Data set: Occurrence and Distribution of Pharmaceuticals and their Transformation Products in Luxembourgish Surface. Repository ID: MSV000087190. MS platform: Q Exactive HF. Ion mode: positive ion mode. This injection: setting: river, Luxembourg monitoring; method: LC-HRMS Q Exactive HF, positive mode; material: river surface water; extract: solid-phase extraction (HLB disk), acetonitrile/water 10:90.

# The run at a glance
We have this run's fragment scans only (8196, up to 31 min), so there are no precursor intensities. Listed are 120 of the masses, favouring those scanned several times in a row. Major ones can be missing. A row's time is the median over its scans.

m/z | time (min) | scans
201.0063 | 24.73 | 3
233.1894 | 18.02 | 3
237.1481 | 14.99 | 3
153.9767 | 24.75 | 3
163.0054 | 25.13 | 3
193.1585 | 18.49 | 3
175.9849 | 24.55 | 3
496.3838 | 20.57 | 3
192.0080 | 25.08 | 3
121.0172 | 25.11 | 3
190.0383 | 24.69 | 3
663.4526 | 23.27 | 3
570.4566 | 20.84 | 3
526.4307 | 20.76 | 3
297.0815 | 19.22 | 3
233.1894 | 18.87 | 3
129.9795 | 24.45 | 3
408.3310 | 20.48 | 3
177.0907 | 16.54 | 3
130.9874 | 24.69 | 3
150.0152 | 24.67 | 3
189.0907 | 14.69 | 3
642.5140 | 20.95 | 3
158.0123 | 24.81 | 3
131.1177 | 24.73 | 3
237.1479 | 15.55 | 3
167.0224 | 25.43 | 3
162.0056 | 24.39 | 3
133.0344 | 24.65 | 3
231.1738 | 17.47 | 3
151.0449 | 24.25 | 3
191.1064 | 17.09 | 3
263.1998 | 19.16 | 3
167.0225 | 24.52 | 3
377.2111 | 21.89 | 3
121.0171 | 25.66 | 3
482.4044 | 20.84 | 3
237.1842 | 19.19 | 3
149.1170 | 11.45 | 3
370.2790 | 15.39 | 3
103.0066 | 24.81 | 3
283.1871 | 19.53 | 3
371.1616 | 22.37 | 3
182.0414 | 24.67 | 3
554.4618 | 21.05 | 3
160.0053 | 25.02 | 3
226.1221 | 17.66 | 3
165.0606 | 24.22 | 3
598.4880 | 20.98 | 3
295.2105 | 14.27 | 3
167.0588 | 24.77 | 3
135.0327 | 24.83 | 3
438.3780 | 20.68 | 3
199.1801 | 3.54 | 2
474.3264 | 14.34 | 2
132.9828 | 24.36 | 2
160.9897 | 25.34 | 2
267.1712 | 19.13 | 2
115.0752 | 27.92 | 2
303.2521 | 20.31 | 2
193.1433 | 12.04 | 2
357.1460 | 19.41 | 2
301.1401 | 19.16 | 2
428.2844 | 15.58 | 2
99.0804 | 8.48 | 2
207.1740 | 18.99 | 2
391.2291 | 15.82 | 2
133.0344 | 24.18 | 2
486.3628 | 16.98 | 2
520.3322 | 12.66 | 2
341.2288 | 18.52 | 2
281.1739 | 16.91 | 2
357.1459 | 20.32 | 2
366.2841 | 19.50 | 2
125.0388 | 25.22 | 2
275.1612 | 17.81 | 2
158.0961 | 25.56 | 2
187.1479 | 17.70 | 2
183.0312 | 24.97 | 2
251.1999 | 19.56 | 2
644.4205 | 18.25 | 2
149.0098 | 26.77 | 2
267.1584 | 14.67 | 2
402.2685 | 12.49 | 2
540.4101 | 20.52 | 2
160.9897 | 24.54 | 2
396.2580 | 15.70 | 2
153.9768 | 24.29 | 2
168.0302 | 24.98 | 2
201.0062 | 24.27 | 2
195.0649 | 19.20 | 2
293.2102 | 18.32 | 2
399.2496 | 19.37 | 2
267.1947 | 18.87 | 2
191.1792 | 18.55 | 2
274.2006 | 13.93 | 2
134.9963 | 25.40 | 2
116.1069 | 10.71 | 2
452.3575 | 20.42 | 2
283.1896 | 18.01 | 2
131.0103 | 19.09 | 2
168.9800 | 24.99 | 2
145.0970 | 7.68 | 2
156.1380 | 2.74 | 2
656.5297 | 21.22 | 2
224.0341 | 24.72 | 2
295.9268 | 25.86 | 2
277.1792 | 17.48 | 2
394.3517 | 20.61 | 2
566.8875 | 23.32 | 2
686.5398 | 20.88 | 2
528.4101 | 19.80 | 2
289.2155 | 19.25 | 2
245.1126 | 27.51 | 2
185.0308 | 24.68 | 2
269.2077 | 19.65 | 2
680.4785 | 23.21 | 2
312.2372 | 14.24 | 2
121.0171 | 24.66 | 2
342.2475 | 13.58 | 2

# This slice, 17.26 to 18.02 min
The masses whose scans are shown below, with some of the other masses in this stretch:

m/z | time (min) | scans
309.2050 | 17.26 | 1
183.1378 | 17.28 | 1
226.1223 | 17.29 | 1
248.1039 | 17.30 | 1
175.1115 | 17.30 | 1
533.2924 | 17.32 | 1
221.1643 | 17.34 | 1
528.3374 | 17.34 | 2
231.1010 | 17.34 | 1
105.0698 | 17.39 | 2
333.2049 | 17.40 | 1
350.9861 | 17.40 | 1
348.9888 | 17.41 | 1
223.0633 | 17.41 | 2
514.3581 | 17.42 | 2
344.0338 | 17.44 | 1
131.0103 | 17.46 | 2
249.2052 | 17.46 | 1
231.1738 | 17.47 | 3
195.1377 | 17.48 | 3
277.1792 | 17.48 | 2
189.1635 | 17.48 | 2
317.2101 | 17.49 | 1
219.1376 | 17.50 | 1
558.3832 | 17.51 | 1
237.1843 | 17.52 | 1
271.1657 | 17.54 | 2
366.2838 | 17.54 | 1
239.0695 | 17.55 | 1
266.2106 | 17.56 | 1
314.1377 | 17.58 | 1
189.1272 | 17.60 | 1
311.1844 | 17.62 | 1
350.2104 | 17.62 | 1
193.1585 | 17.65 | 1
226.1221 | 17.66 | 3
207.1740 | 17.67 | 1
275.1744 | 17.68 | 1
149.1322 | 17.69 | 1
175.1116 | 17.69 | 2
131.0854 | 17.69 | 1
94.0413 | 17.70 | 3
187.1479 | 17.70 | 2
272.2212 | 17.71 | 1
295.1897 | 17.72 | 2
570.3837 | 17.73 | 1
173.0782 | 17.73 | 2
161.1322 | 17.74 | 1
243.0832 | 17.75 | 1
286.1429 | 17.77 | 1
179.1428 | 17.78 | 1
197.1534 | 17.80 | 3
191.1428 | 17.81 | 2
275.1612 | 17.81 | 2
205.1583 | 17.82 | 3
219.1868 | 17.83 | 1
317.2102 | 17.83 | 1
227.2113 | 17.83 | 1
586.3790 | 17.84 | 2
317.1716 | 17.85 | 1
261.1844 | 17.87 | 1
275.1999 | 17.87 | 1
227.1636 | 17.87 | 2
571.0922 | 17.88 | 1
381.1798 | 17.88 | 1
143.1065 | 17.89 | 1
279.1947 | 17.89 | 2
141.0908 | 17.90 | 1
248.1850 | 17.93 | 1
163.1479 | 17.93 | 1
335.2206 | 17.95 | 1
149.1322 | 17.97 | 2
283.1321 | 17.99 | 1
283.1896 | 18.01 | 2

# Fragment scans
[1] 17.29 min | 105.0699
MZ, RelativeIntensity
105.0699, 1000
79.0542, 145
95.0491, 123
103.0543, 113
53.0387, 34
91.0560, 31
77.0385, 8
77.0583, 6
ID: The ion is C8H9+.

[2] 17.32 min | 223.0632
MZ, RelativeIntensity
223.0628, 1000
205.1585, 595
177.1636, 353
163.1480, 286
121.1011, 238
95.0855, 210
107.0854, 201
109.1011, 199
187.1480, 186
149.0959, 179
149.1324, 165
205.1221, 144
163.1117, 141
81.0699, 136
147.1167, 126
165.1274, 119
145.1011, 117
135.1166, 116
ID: Small ions: 107.0854 C8H11+, 95.0855 C7H11+, 81.0699 C6H9+.

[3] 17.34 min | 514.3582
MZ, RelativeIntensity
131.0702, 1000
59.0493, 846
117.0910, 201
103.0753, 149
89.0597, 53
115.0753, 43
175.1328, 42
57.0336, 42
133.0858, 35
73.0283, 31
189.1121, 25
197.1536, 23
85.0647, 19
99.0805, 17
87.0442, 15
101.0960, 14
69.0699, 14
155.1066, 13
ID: C24H52NO10+; most likely C24H48O10 as [M+NH4]+. No structure assigned. Estimated probability 0.97.
Annotated peaks:
  m/z 57.0336 C3H5O+
  m/z 59.0493 C3H7O+
  m/z 89.0597 C4H9O2+
  m/z 103.0753 C5H11O2+
  m/z 115.0753 C6H11O2+
  m/z 117.0910 C6H13O2+
  m/z 131.0702 C6H11O3+
  m/z 175.1328 C9H19O3+
Ranked candidates for C24H48O10 [M+NH4]+:
  CC(O)COC(C)COC(C)COC(C)COC(C)COC(C)COC(C)COC(C)C(=O)O (in silico) (16%)
  CC(O)COC(C)COC(C)COC(C)C(=O)OC(C)COC(C)COC(C)COC(C)CO (8%)
  CC(O)COC(C)COC(C)COC(C)COC(C)COC(C)COC(C)COCCC(=O)O (4%)
  none of these (72%)

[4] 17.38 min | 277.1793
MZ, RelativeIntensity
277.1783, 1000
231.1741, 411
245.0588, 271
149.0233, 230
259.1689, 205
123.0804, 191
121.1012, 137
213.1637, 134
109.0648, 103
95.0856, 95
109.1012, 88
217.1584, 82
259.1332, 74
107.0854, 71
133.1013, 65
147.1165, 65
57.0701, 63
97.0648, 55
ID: C17H25O3+; most likely C17H24O3 as [M+H]+. No structure assigned. Estimated probability 0.84.
Annotated peaks:
  m/z 57.0701 C4H9+
  m/z 95.0856 C7H11+
  m/z 97.0648 C6H9O+
  m/z 107.0854 C8H11+
  m/z 109.0648 C7H9O+
  m/z 109.1012 C8H13+
  m/z 121.1012 C9H13+
  m/z 123.0804 C8H11O+
  m/z 133.1013 C10H13+
  m/z 147.1165 C11H15+
  m/z 149.0233 C8H5O3+
  m/z 213.1637 C16H21+ (CH2O2 + H2O lost)
  m/z 217.1584 C15H21O+ (C2H4O2 lost)
  m/z 231.1741 C16H23O+ (CH2O2 lost)
  m/z 259.1689 C17H23O2+ (H2O lost)
  m/z 277.1783 C17H25O3+ precursor
Ranked candidates for C17H24O3 [M+H]+:
  13-Keto-8(14)-Podocarpen-18-oic acid, CC1(C(=O)O)CCCC2(C)C3CCC(=O)C=C3CCC12 (26%)
  CC(=O)OC1CC2C(C)(C)CCCC2(C)c2occc21 (6%)
  Cc1coc2c1C(CC(=O)O)C1(C)C(C)CCCC1C2 (4%)
  none of these (64%)

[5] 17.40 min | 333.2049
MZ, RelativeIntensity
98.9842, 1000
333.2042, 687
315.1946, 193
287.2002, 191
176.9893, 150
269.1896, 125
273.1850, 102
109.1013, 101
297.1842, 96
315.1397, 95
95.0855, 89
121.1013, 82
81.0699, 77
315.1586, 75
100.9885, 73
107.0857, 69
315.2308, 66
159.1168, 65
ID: The ion is C20H29O4+.

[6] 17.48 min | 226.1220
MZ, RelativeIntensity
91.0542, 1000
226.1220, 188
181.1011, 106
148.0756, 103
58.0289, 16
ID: C15H16NO+; most likely C15H15NO as [M+H]+. No structure assigned. Estimated probability 0.99.
Annotated peaks:
  m/z 91.0542 C7H7+
  m/z 148.0756 C9H10NO+ (C6H6 lost)
  m/z 181.1011 C14H13+ (CH3NO lost)
  m/z 226.1220 C15H16NO+ precursor
Ranked candidates for C15H15NO [M+H]+:
  N,N-dibenzylformamide, O=CN(Cc1ccccc1)Cc1ccccc1 (35%)
  N-Benzyl-2-phenylacetamide, O=C(Cc1ccccc1)NCc1ccccc1 (12%)
  none of these (53%)

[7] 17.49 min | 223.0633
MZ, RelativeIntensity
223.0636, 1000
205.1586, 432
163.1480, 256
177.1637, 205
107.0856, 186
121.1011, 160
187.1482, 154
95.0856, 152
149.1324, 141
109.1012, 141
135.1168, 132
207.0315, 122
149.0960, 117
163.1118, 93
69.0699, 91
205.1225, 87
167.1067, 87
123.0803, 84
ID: Small ions: 107.0856 C8H11+, 95.0856 C7H11+, 69.0699 C5H9+.

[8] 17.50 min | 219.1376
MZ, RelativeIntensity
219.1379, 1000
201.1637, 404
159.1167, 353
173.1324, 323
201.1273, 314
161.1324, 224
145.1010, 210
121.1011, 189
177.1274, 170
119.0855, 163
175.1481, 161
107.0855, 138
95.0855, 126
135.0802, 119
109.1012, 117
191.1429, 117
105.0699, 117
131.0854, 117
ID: The ion is C14H19O2+. Estimated probability 0.99.
Annotated peaks:
  m/z 95.0855 C7H11+
  m/z 105.0699 C8H9+
  m/z 107.0855 C8H11+
  m/z 109.1012 C8H13+
  m/z 119.0855 C9H11+
  m/z 121.1011 C9H13+ (C5H6O2 lost)
  m/z 131.0854 C10H11+ (C4H8O2 lost)
  m/z 135.0802 C9H11O+ (C5H8O lost)
  m/z 145.1010 C11H13+ (C3H6O2 lost)
  m/z 159.1167 C12H15+ (C2H4O2 lost)
  m/z 161.1324 C12H17+ (C2H2O2 lost)
  m/z 173.1324 C13H17+ (CH2O2 lost)
  m/z 175.1481 C13H19+ (CO2 lost)
  m/z 177.1274 C12H17O+ (C2H2O lost)
  m/z 191.1429 C13H19O+ (CO lost)
  m/z 201.1273 C14H17O+ (H2O lost)
  m/z 219.1379 C14H19O2+ precursor

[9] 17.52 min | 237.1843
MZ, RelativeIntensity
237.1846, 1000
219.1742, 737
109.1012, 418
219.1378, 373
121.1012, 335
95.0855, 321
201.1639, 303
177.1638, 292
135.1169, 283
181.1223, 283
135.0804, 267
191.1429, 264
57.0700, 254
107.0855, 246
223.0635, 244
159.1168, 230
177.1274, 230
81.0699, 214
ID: C15H25O2+; most likely C15H24O2 as [M+H]+. No structure assigned. Estimated probability 0.91.
Annotated peaks:
  m/z 57.0700 C4H9+
  m/z 81.0699 C6H9+
  m/z 95.0855 C7H11+
  m/z 107.0855 C8H11+
  m/z 109.1012 C8H13+
  m/z 121.1012 C9H13+
  m/z 135.0804 C9H11O+
  m/z 135.1169 C10H15+
  m/z 159.1168 C12H15+
  m/z 177.1274 C12H17O+ (C3H8O lost)
  m/z 177.1638 C13H21+ (C2H4O2 lost)
  m/z 181.1223 C11H17O2+ (C4H8 lost)
  m/z 191.1429 C13H19O+ (C2H6O lost)
  m/z 201.1639 C15H21+ (2 H2O lost)
  m/z 219.1742 C15H23O+ (H2O lost)
  m/z 237.1846 C15H25O2+ precursor

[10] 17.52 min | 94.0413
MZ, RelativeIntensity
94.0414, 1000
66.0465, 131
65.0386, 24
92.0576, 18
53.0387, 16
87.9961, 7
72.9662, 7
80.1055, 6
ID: Mass differences fit CO to 66.0465. Small ions: 65.0386 C5H5+, 53.0387 C4H5+.

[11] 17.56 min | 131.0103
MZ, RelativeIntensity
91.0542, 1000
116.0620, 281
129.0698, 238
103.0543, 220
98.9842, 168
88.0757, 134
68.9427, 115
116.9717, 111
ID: Reads as inorganic or metal-containing ion. A better scan would help confirm this. Estimated probability 0.78.

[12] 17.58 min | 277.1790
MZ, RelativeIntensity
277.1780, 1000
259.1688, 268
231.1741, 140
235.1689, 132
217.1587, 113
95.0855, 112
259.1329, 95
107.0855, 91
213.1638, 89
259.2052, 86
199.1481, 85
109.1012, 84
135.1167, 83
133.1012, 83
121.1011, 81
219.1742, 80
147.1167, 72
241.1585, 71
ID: The ion is C17H25O3+. Estimated probability 0.97.
Annotated peaks:
  m/z 95.0855 C7H11+
  m/z 107.0855 C8H11+
  m/z 109.1012 C8H13+
  m/z 121.1011 C9H13+
  m/z 133.1012 C10H13+
  m/z 135.1167 C10H15+
  m/z 147.1167 C11H15+
  m/z 199.1481 C15H19+ (C2H6O3 lost)
  m/z 213.1638 C16H21+ (CH2O2 + H2O lost)
  m/z 217.1587 C15H21O+ (C2H4O2 lost)
  m/z 219.1742 C15H23O+ (C2H2O2 lost)
  m/z 231.1741 C16H23O+ (CH2O2 lost)
  m/z 235.1689 C15H23O2+ (C2H2O lost)
  m/z 241.1585 C17H21O+ (2 H2O lost)
  m/z 259.1688 C17H23O2+ (H2O lost)
  m/z 277.1780 C17H25O3+ precursor

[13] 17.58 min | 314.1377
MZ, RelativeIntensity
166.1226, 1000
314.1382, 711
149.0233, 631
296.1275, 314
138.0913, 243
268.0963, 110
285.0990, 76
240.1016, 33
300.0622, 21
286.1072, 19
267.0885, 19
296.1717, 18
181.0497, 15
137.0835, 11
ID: Level 2: 2-[4-(Diethylamino)-2-hydroxybenzoyl]benzoic acid | C18H19NO4 | [M+H]+ | c1(C(=O)c2ccccc2C(=O)O)ccc(N(CC)CC)cc1O.
Annotated peaks:
  m/z 138.0913 C8H12NO+
  m/z 149.0233 C8H5O3+
  m/z 166.1226 C10H16NO+
  m/z 240.1016 C15H14NO2+ (C3H6O2 lost)
  m/z 268.0963 C16H14NO3+ (C2H6O lost)
  m/z 296.1275 C18H18NO3+ (H2O lost)
  m/z 314.1382 C18H20NO4+ precursor

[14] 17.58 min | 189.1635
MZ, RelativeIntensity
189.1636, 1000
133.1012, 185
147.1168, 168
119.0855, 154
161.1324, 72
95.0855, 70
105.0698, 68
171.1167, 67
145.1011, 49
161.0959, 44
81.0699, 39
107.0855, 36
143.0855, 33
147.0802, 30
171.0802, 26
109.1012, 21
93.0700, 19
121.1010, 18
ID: The ion is C14H21+. Estimated probability 1.00.
Annotated peaks:
  m/z 81.0699 C6H9+
  m/z 93.0700 C7H9+ (C7H12 lost)
  m/z 95.0855 C7H11+ (C7H10 lost)
  m/z 105.0698 C8H9+ (C6H12 lost)
  m/z 107.0855 C8H11+ (C6H10 lost)
  m/z 109.1012 C8H13+ (C6H8 lost)
  m/z 119.0855 C9H11+ (C5H10 lost)
  m/z 121.1010 C9H13+ (C5H8 lost)
  m/z 133.1012 C10H13+ (C4H8 lost)
  m/z 145.1011 C11H13+ (C3H8 lost)
  m/z 147.1168 C11H15+ (C3H6 lost)
  m/z 161.1324 C12H17+ (C2H4 lost)
  m/z 189.1636 C14H21+ precursor

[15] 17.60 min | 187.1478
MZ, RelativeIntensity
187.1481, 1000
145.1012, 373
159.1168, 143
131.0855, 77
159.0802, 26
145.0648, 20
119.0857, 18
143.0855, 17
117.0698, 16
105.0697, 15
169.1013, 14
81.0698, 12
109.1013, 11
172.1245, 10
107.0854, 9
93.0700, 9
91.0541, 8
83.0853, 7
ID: The ion is C14H19+. Estimated probability 1.00.
Annotated peaks:
  m/z 105.0697 C8H9+ (C6H10 lost)
  m/z 117.0698 C9H9+ (C5H10 lost)
  m/z 119.0857 C9H11+ (C5H8 lost)
  m/z 131.0855 C10H11+ (C4H8 lost)
  m/z 143.0855 C11H11+ (C3H8 lost)
  m/z 145.1012 C11H13+ (C3H6 lost)
  m/z 159.1168 C12H15+ (C2H4 lost)
  m/z 187.1481 C14H19+ precursor

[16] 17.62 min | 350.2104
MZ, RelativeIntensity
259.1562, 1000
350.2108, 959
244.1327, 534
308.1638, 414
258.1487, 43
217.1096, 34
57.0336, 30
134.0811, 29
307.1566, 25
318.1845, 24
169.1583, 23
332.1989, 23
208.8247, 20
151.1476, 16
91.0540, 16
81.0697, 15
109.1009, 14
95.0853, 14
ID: C23H28NO2+; most likely C23H27NO2 as [M+H]+. No structure assigned. Estimated probability 0.73.
Annotated peaks:
  m/z 244.1327 C15H18NO2+
  m/z 258.1487 C16H20NO2+ (C7H8 lost)
  m/z 259.1562 C16H21NO2+•
  m/z 308.1638 C20H22NO2+ (C3H6 lost)
  m/z 350.2108 C23H28NO2+ precursor

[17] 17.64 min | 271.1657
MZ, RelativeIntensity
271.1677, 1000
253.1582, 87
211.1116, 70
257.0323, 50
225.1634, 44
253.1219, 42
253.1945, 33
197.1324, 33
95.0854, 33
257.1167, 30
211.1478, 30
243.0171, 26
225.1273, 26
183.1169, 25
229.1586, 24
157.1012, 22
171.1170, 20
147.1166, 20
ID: The ion is C16H24NaO2+. Another ion of the same compound would help confirm this.

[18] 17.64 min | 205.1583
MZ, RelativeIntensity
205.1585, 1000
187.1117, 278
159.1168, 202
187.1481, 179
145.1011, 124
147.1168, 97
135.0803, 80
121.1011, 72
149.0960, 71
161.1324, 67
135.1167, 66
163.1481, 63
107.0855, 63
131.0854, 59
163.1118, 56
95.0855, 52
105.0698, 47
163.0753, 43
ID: The ion is C14H21O+. Estimated probability 1.00.
Annotated peaks:
  m/z 95.0855 C7H11+
  m/z 105.0698 C8H9+
  m/z 107.0855 C8H11+ (C6H10O lost)
  m/z 121.1011 C9H13+ (C5H8O lost)
  m/z 131.0854 C10H11+ (C4H10O lost)
  m/z 135.0803 C9H11O+ (C5H10 lost)
  m/z 135.1167 C10H15+ (C4H6O lost)
  m/z 145.1011 C11H13+ (C3H8O lost)
  m/z 147.1168 C11H15+ (C3H6O lost)
  m/z 149.0960 C10H13O+ (C4H8 lost)
  m/z 159.1168 C12H15+ (C2H6O lost)
  m/z 161.1324 C12H17+ (C2H4O lost)
  m/z 163.1118 C11H15O+ (C3H6 lost)
  m/z 163.1481 C12H19+ (C2H2O lost)
  m/z 187.1481 C14H19+ (H2O lost)
  m/z 205.1585 C14H21O+ precursor

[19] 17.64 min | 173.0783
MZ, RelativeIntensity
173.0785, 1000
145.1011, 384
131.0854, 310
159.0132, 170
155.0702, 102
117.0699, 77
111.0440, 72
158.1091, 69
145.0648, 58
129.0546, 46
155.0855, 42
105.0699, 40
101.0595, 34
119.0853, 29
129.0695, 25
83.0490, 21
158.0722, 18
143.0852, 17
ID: Best ion formula, uncertain: C6H14NaO4+. Another ion of the same compound would help confirm this.

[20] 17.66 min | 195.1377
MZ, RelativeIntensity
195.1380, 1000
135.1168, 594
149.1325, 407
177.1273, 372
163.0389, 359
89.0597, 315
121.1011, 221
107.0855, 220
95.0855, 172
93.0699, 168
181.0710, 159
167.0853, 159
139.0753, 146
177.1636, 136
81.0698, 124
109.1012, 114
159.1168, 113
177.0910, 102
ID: C12H19O2+; most likely C12H18O2 as [M+H]+. No structure assigned. Estimated probability 0.90.
Annotated peaks:
  m/z 81.0698 C6H9+
  m/z 93.0699 C7H9+
  m/z 95.0855 C7H11+
  m/z 107.0855 C8H11+ (C4H8O2 lost)
  m/z 109.1012 C8H13+ (C4H6O2 lost)
  m/z 121.1011 C9H13+ (C3H6O2 lost)
  m/z 135.1168 C10H15+ (C2H4O2 lost)
  m/z 139.0753 C8H11O2+ (C4H8 lost)
  m/z 149.1325 C11H17+ (CH2O2 lost)
  m/z 159.1168 C12H15+ (2 H2O lost)
  m/z 177.1273 C12H17O+ (H2O lost)
  m/z 195.1380 C12H19O2+ precursor

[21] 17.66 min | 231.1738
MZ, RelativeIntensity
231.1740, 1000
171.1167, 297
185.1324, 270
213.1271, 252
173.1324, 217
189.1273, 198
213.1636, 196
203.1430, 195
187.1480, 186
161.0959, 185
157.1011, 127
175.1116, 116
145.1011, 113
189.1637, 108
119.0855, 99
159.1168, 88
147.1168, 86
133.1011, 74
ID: The ion is C16H23O+. Estimated probability 1.00.
Annotated peaks:
  m/z 119.0855 C9H11+
  m/z 133.1011 C10H13+ (C6H10O lost)
  m/z 145.1011 C11H13+ (C5H10O lost)
  m/z 147.1168 C11H15+ (C5H8O lost)
  m/z 157.1011 C12H13+ (C4H10O lost)
  m/z 159.1168 C12H15+ (C4H8O lost)
  m/z 161.0959 C11H13O+ (C5H10 lost)
  m/z 171.1167 C13H15+ (C3H8O lost)
  m/z 173.1324 C13H17+ (C3H6O lost)
  m/z 175.1116 C12H15O+ (C4H8 lost)
  m/z 185.1324 C14H17+ (C2H6O lost)
  m/z 187.1480 C14H19+ (C2H4O lost)
  m/z 189.1273 C13H17O+ (C3H6 lost)
  m/z 189.1637 C14H21+ (C2H2O lost)
  m/z 203.1430 C14H19O+ (C2H4 lost)
  m/z 213.1636 C16H21+ (H2O lost)
  m/z 231.1740 C16H23O+ precursor

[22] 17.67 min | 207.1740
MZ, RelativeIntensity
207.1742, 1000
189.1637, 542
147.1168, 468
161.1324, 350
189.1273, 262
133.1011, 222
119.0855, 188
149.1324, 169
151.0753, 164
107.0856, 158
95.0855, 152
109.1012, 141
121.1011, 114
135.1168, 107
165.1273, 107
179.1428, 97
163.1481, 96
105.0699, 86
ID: The ion is C14H23O+. Estimated probability 1.00.
Annotated peaks:
  m/z 95.0855 C7H11+
  m/z 105.0699 C8H9+
  m/z 107.0856 C8H11+
  m/z 109.1012 C8H13+ (C6H10O lost)
  m/z 119.0855 C9H11+ (C5H12O lost)
  m/z 121.1011 C9H13+ (C5H10O lost)
  m/z 133.1011 C10H13+ (C4H10O lost)
  m/z 135.1168 C10H15+ (C4H8O lost)
  m/z 147.1168 C11H15+ (C3H8O lost)
  m/z 149.1324 C11H17+ (C3H6O lost)
  m/z 161.1324 C12H17+ (C2H6O lost)
  m/z 163.1481 C12H19+ (C2H4O lost)
  m/z 165.1273 C11H17O+ (C3H6 lost)
  m/z 179.1428 C12H19O+ (C2H4 lost)
  m/z 189.1637 C14H21+ (H2O lost)
  m/z 207.1742 C14H23O+ precursor

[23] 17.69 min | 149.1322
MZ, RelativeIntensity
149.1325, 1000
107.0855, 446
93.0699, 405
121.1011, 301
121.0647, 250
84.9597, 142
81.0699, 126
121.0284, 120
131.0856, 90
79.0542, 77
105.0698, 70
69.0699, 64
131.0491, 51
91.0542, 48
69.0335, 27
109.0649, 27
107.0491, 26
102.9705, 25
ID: The ion is C11H17+. Estimated probability 1.00.
Annotated peaks:
  m/z 69.0699 C5H9+ (C6H8 lost)
  m/z 79.0542 C6H7+ (C5H10 lost)
  m/z 81.0699 C6H9+ (C5H8 lost)
  m/z 91.0542 C7H7+ (C4H10 lost)
  m/z 93.0699 C7H9+ (C4H8 lost)
  m/z 105.0698 C8H9+ (C3H8 lost)
  m/z 107.0855 C8H11+ (C3H6 lost)
  m/z 121.1011 C9H13+ (C2H4 lost)
  m/z 149.1325 C11H17+ precursor

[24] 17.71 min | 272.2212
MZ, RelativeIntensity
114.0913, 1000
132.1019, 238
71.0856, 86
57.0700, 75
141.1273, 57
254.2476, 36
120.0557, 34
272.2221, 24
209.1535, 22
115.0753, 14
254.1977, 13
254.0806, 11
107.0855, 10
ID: C15H30NO3+; most likely C15H29NO3 as [M+H]+. No structure assigned. Estimated probability 0.99. Class: Fatty Acyls.
Annotated peaks:
  m/z 57.0700 C4H9+
  m/z 71.0856 C5H11+
  m/z 114.0913 C6H12NO+
  m/z 132.1019 C6H14NO2+
  m/z 141.1273 C9H17O+
  m/z 272.2221 C15H30NO3+ precursor
Ranked candidates for C15H29NO3 [M+H]+:
  6-(7-methyloctanoylamino)hexanoic acid, CC(C)CCCCCC(=O)NCCCCCC(=O)O (10%)
  none of these (90%)

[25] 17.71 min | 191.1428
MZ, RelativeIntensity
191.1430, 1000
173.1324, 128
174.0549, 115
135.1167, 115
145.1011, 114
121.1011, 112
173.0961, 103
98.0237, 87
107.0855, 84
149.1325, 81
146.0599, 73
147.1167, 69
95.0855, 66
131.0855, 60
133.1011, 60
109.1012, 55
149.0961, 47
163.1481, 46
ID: The ion is C13H19O+. Estimated probability 1.00.
Annotated peaks:
  m/z 95.0855 C7H11+ (C6H8O lost)
  m/z 107.0855 C8H11+ (C5H8O lost)
  m/z 109.1012 C8H13+ (C5H6O lost)
  m/z 121.1011 C9H13+ (C4H6O lost)
  m/z 131.0855 C10H11+ (C3H8O lost)
  m/z 133.1011 C10H13+ (C3H6O lost)
  m/z 135.1167 C10H15+ (C3H4O lost)
  m/z 145.1011 C11H13+ (C2H6O lost)
  m/z 147.1167 C11H15+ (C2H4O lost)
  m/z 149.0961 C10H13O+ (C3H6 lost)
  m/z 149.1325 C11H17+ (C2H2O lost)
  m/z 163.1481 C12H19+ (CO lost)
  m/z 173.1324 C13H17+ (H2O lost)
  m/z 191.1430 C13H19O+ precursor

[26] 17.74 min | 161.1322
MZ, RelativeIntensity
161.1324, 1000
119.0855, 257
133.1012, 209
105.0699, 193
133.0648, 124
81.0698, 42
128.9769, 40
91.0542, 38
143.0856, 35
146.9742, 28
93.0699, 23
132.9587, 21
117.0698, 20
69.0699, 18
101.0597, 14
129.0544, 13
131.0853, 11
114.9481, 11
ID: The ion is C12H17+. Estimated probability 1.00.
Annotated peaks:
  m/z 69.0699 C5H9+ (C7H8 lost)
  m/z 81.0698 C6H9+ (C6H8 lost)
  m/z 91.0542 C7H7+ (C5H10 lost)
  m/z 93.0699 C7H9+ (C5H8 lost)
  m/z 105.0699 C8H9+ (C4H8 lost)
  m/z 117.0698 C9H9+ (C3H8 lost)
  m/z 119.0855 C9H11+ (C3H6 lost)
  m/z 131.0853 C10H11+ (C2H6 lost)
  m/z 133.1012 C10H13+ (C2H4 lost)
  m/z 161.1324 C12H17+ precursor
Ranked candidates for C12H18O [M+H-H2O]+:
  1-ethenyl-2-methyl-5-prop-1-en-2-ylcyclohex-2-en-1-ol, C=CC1(O)CC(C(=C)C)CC=C1C (6%)
  3-(6,6-dimethyl-2-bicyclo[3.1.1]hept-2-enyl)prop-2-en-1-ol, CC1(C)C2CC=C(C=CCO)C1C2 (4%)
  none of these (90%)

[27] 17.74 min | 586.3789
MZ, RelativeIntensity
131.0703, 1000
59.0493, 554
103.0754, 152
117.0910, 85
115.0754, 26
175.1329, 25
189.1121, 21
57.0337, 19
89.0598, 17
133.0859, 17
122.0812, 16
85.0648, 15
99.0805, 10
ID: C27H56NO12+; most likely C27H52O12 as [M+NH4]+. No structure assigned. Estimated probability 0.96.
Annotated peaks:
  m/z 59.0493 C3H7O+
  m/z 103.0754 C5H11O2+
  m/z 117.0910 C6H13O2+
  m/z 131.0703 C6H11O3+

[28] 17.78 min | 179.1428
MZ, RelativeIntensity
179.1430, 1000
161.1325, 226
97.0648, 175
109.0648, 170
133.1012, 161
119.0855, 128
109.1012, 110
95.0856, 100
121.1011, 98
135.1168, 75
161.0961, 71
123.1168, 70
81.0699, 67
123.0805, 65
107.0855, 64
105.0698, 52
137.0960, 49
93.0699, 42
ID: The ion is C12H19O+. Estimated probability 1.00.
Annotated peaks:
  m/z 81.0699 C6H9+ (C6H10O lost)
  m/z 93.0699 C7H9+ (C5H10O lost)
  m/z 95.0856 C7H11+ (C5H8O lost)
  m/z 97.0648 C6H9O+ (C6H10 lost)
  m/z 105.0698 C8H9+ (C4H10O lost)
  m/z 107.0855 C8H11+ (C4H8O lost)
  m/z 109.0648 C7H9O+ (C5H10 lost)
  m/z 109.1012 C8H13+ (C4H6O lost)
  m/z 119.0855 C9H11+ (C3H8O lost)
  m/z 121.1011 C9H13+ (C3H6O lost)
  m/z 123.0805 C8H11O+ (C4H8 lost)
  m/z 123.1168 C9H15+ (C3H4O lost)
  m/z 133.1012 C10H13+ (C2H6O lost)
  m/z 135.1168 C10H15+ (C2H4O lost)
  m/z 137.0960 C9H13O+ (C3H6 lost)
  m/z 161.1325 C12H17+ (H2O lost)
  m/z 179.1430 C12H19O+ precursor

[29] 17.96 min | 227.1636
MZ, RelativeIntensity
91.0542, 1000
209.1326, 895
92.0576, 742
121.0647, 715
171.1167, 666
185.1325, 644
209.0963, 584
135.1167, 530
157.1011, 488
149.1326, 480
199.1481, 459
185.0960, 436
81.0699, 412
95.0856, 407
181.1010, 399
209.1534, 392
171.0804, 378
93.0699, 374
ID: The ion is C13H23O3+. Estimated probability 0.97.
Annotated peaks:
  m/z 81.0699 C6H9+
  m/z 91.0542 C7H7+
  m/z 93.0699 C7H9+
  m/z 95.0856 C7H11+
  m/z 121.0647 C8H9O+
  m/z 135.1167 C10H15+ (C3H8O3 lost)
  m/z 149.1326 C11H17+ (C2H6O3 lost)
  m/z 157.1011 C12H13+
  m/z 209.1534 C13H21O2+ (H2O lost)
Ranked candidates for C13H22O3 [M+H]+:
  Methyl dihydrojasmonate, CCCCCC1C(=O)CCC1CC(=O)OC (34%)
  none of these (66%)

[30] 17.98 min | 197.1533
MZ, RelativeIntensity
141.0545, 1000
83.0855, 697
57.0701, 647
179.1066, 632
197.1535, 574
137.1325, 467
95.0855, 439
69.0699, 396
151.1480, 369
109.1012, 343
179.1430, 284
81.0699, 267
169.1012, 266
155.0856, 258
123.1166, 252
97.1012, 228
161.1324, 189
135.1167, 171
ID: The ion is C12H21O2+. Estimated probability 1.00.
Annotated peaks:
  m/z 57.0701 C4H9+
  m/z 69.0699 C5H9+
  m/z 81.0699 C6H9+
  m/z 83.0855 C6H11+
  m/z 95.0855 C7H11+
  m/z 97.1012 C7H13+
  m/z 109.1012 C8H13+ (C4H8O2 lost)
  m/z 123.1166 C9H15+ (C3H6O2 lost)
  m/z 135.1167 C10H15+ (C2H6O2 lost)
  m/z 137.1325 C10H17+ (C2H4O2 lost)
  m/z 151.1480 C11H19+ (CH2O2 lost)
  m/z 161.1324 C12H17+ (2 H2O lost)
  m/z 179.1430 C12H19O+ (H2O lost)
  m/z 197.1535 C12H21O2+ precursor

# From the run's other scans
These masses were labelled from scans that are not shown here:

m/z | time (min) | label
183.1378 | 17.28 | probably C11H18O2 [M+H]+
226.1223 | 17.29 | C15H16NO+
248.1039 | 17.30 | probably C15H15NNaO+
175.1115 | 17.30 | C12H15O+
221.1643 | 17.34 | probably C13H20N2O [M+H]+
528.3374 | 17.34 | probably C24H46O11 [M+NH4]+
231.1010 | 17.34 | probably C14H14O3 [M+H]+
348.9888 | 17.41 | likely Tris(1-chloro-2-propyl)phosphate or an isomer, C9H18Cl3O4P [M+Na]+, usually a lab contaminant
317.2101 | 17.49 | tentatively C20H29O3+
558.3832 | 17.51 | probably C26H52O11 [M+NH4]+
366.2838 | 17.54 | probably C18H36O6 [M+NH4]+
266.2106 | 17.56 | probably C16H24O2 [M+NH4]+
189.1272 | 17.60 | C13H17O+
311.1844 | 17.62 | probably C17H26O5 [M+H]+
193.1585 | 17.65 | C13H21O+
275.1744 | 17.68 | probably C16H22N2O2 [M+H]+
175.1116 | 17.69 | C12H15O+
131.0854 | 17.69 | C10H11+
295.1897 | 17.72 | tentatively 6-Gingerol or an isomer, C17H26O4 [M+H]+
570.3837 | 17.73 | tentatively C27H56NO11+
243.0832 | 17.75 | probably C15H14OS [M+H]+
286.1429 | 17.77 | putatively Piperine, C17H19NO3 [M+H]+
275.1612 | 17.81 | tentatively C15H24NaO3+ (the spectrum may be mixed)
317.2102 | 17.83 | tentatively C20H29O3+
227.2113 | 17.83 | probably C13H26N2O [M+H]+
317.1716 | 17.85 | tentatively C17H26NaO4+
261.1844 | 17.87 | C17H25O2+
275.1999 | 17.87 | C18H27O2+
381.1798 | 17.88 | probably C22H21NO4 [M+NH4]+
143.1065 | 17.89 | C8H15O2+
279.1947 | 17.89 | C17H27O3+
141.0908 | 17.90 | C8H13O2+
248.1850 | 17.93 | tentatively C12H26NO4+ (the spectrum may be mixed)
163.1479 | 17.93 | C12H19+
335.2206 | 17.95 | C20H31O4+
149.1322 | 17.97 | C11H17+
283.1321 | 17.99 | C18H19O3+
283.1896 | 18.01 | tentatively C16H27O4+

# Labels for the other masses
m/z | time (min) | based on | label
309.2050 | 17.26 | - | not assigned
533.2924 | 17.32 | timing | probably [M+Na]+ of the molecule that gives 528.3374 (C24H46O11)
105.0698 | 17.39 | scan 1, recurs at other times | probably C8H9+ (perhaps background, or a peak's tail)
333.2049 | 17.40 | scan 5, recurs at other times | probably C20H29O4+ (perhaps background, or a peak's tail)
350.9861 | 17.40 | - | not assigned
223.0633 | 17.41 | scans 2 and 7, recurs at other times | not assigned (perhaps background, or a peak's tail)
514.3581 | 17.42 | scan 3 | probably C24H48O10 [M+NH4]+
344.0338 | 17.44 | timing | probably [M+NH4]+ of the molecule that gives 348.9888 (likely Tris(1-chloro-2-propyl)phosphate or an isomer), usually a lab contaminant
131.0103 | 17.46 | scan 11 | probably an inorganic or metal-containing ion
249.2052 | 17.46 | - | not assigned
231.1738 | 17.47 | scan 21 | C16H23O+
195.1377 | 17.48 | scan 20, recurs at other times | probably C12H18O2 [M+H]+ (perhaps background, or a peak's tail)
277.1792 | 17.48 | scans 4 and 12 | probably C17H24O3 [M+H]+
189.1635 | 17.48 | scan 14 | C14H21+
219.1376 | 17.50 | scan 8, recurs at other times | C14H19O2+ (perhaps background, or a peak's tail)
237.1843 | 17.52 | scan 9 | probably C15H24O2 [M+H]+
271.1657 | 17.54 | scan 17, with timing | probably [M+Na]+ of the molecule that gives 266.2106 (C16H24O2)
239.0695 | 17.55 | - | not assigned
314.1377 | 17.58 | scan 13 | putatively 2-[4-(Diethylamino)-2-hydroxybenzoyl]benzoic acid, C18H19NO4 [M+H]+, usually a lab contaminant
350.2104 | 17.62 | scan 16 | probably C23H27NO2 [M+H]+
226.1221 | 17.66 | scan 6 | probably C15H15NO [M+H]+
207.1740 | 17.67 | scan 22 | C14H23O+
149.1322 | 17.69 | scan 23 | C11H17+
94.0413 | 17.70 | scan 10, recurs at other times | not assigned (perhaps background, or a peak's tail)
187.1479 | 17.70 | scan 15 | C14H19+
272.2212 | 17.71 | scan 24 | probably C15H29NO3 [M+H]+
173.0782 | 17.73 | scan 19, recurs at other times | tentatively C6H14NaO4+ (perhaps background, or a peak's tail)
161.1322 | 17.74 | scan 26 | C12H17+
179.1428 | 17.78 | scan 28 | C12H19O+
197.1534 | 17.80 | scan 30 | C12H21O2+
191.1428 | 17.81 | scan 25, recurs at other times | C13H19O+ (perhaps background, or a peak's tail)
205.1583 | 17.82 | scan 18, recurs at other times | C14H21O+ (perhaps background, or a peak's tail)
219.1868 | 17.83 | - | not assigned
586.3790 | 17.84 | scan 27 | probably C27H52O12 [M+NH4]+
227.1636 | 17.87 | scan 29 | C13H23O3+
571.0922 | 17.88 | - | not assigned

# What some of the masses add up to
- At 17.34 min, 2 masses probably come from one molecule, C24H46O11: 528.3374 [M+NH4]+ and 533.2924 [M+Na]+.
- At 17.41 min, 2 masses probably come from one molecule, likely Tris(1-chloro-2-propyl)phosphate or an isomer (C9H18Cl3O4P), usually a lab contaminant: 348.9888 [M+Na]+ and 344.0338 [M+NH4]+.
- At 17.56 min, 2 masses probably come from one molecule, C16H24O2: 266.2106 [M+NH4]+ and 271.1657 [M+Na]+.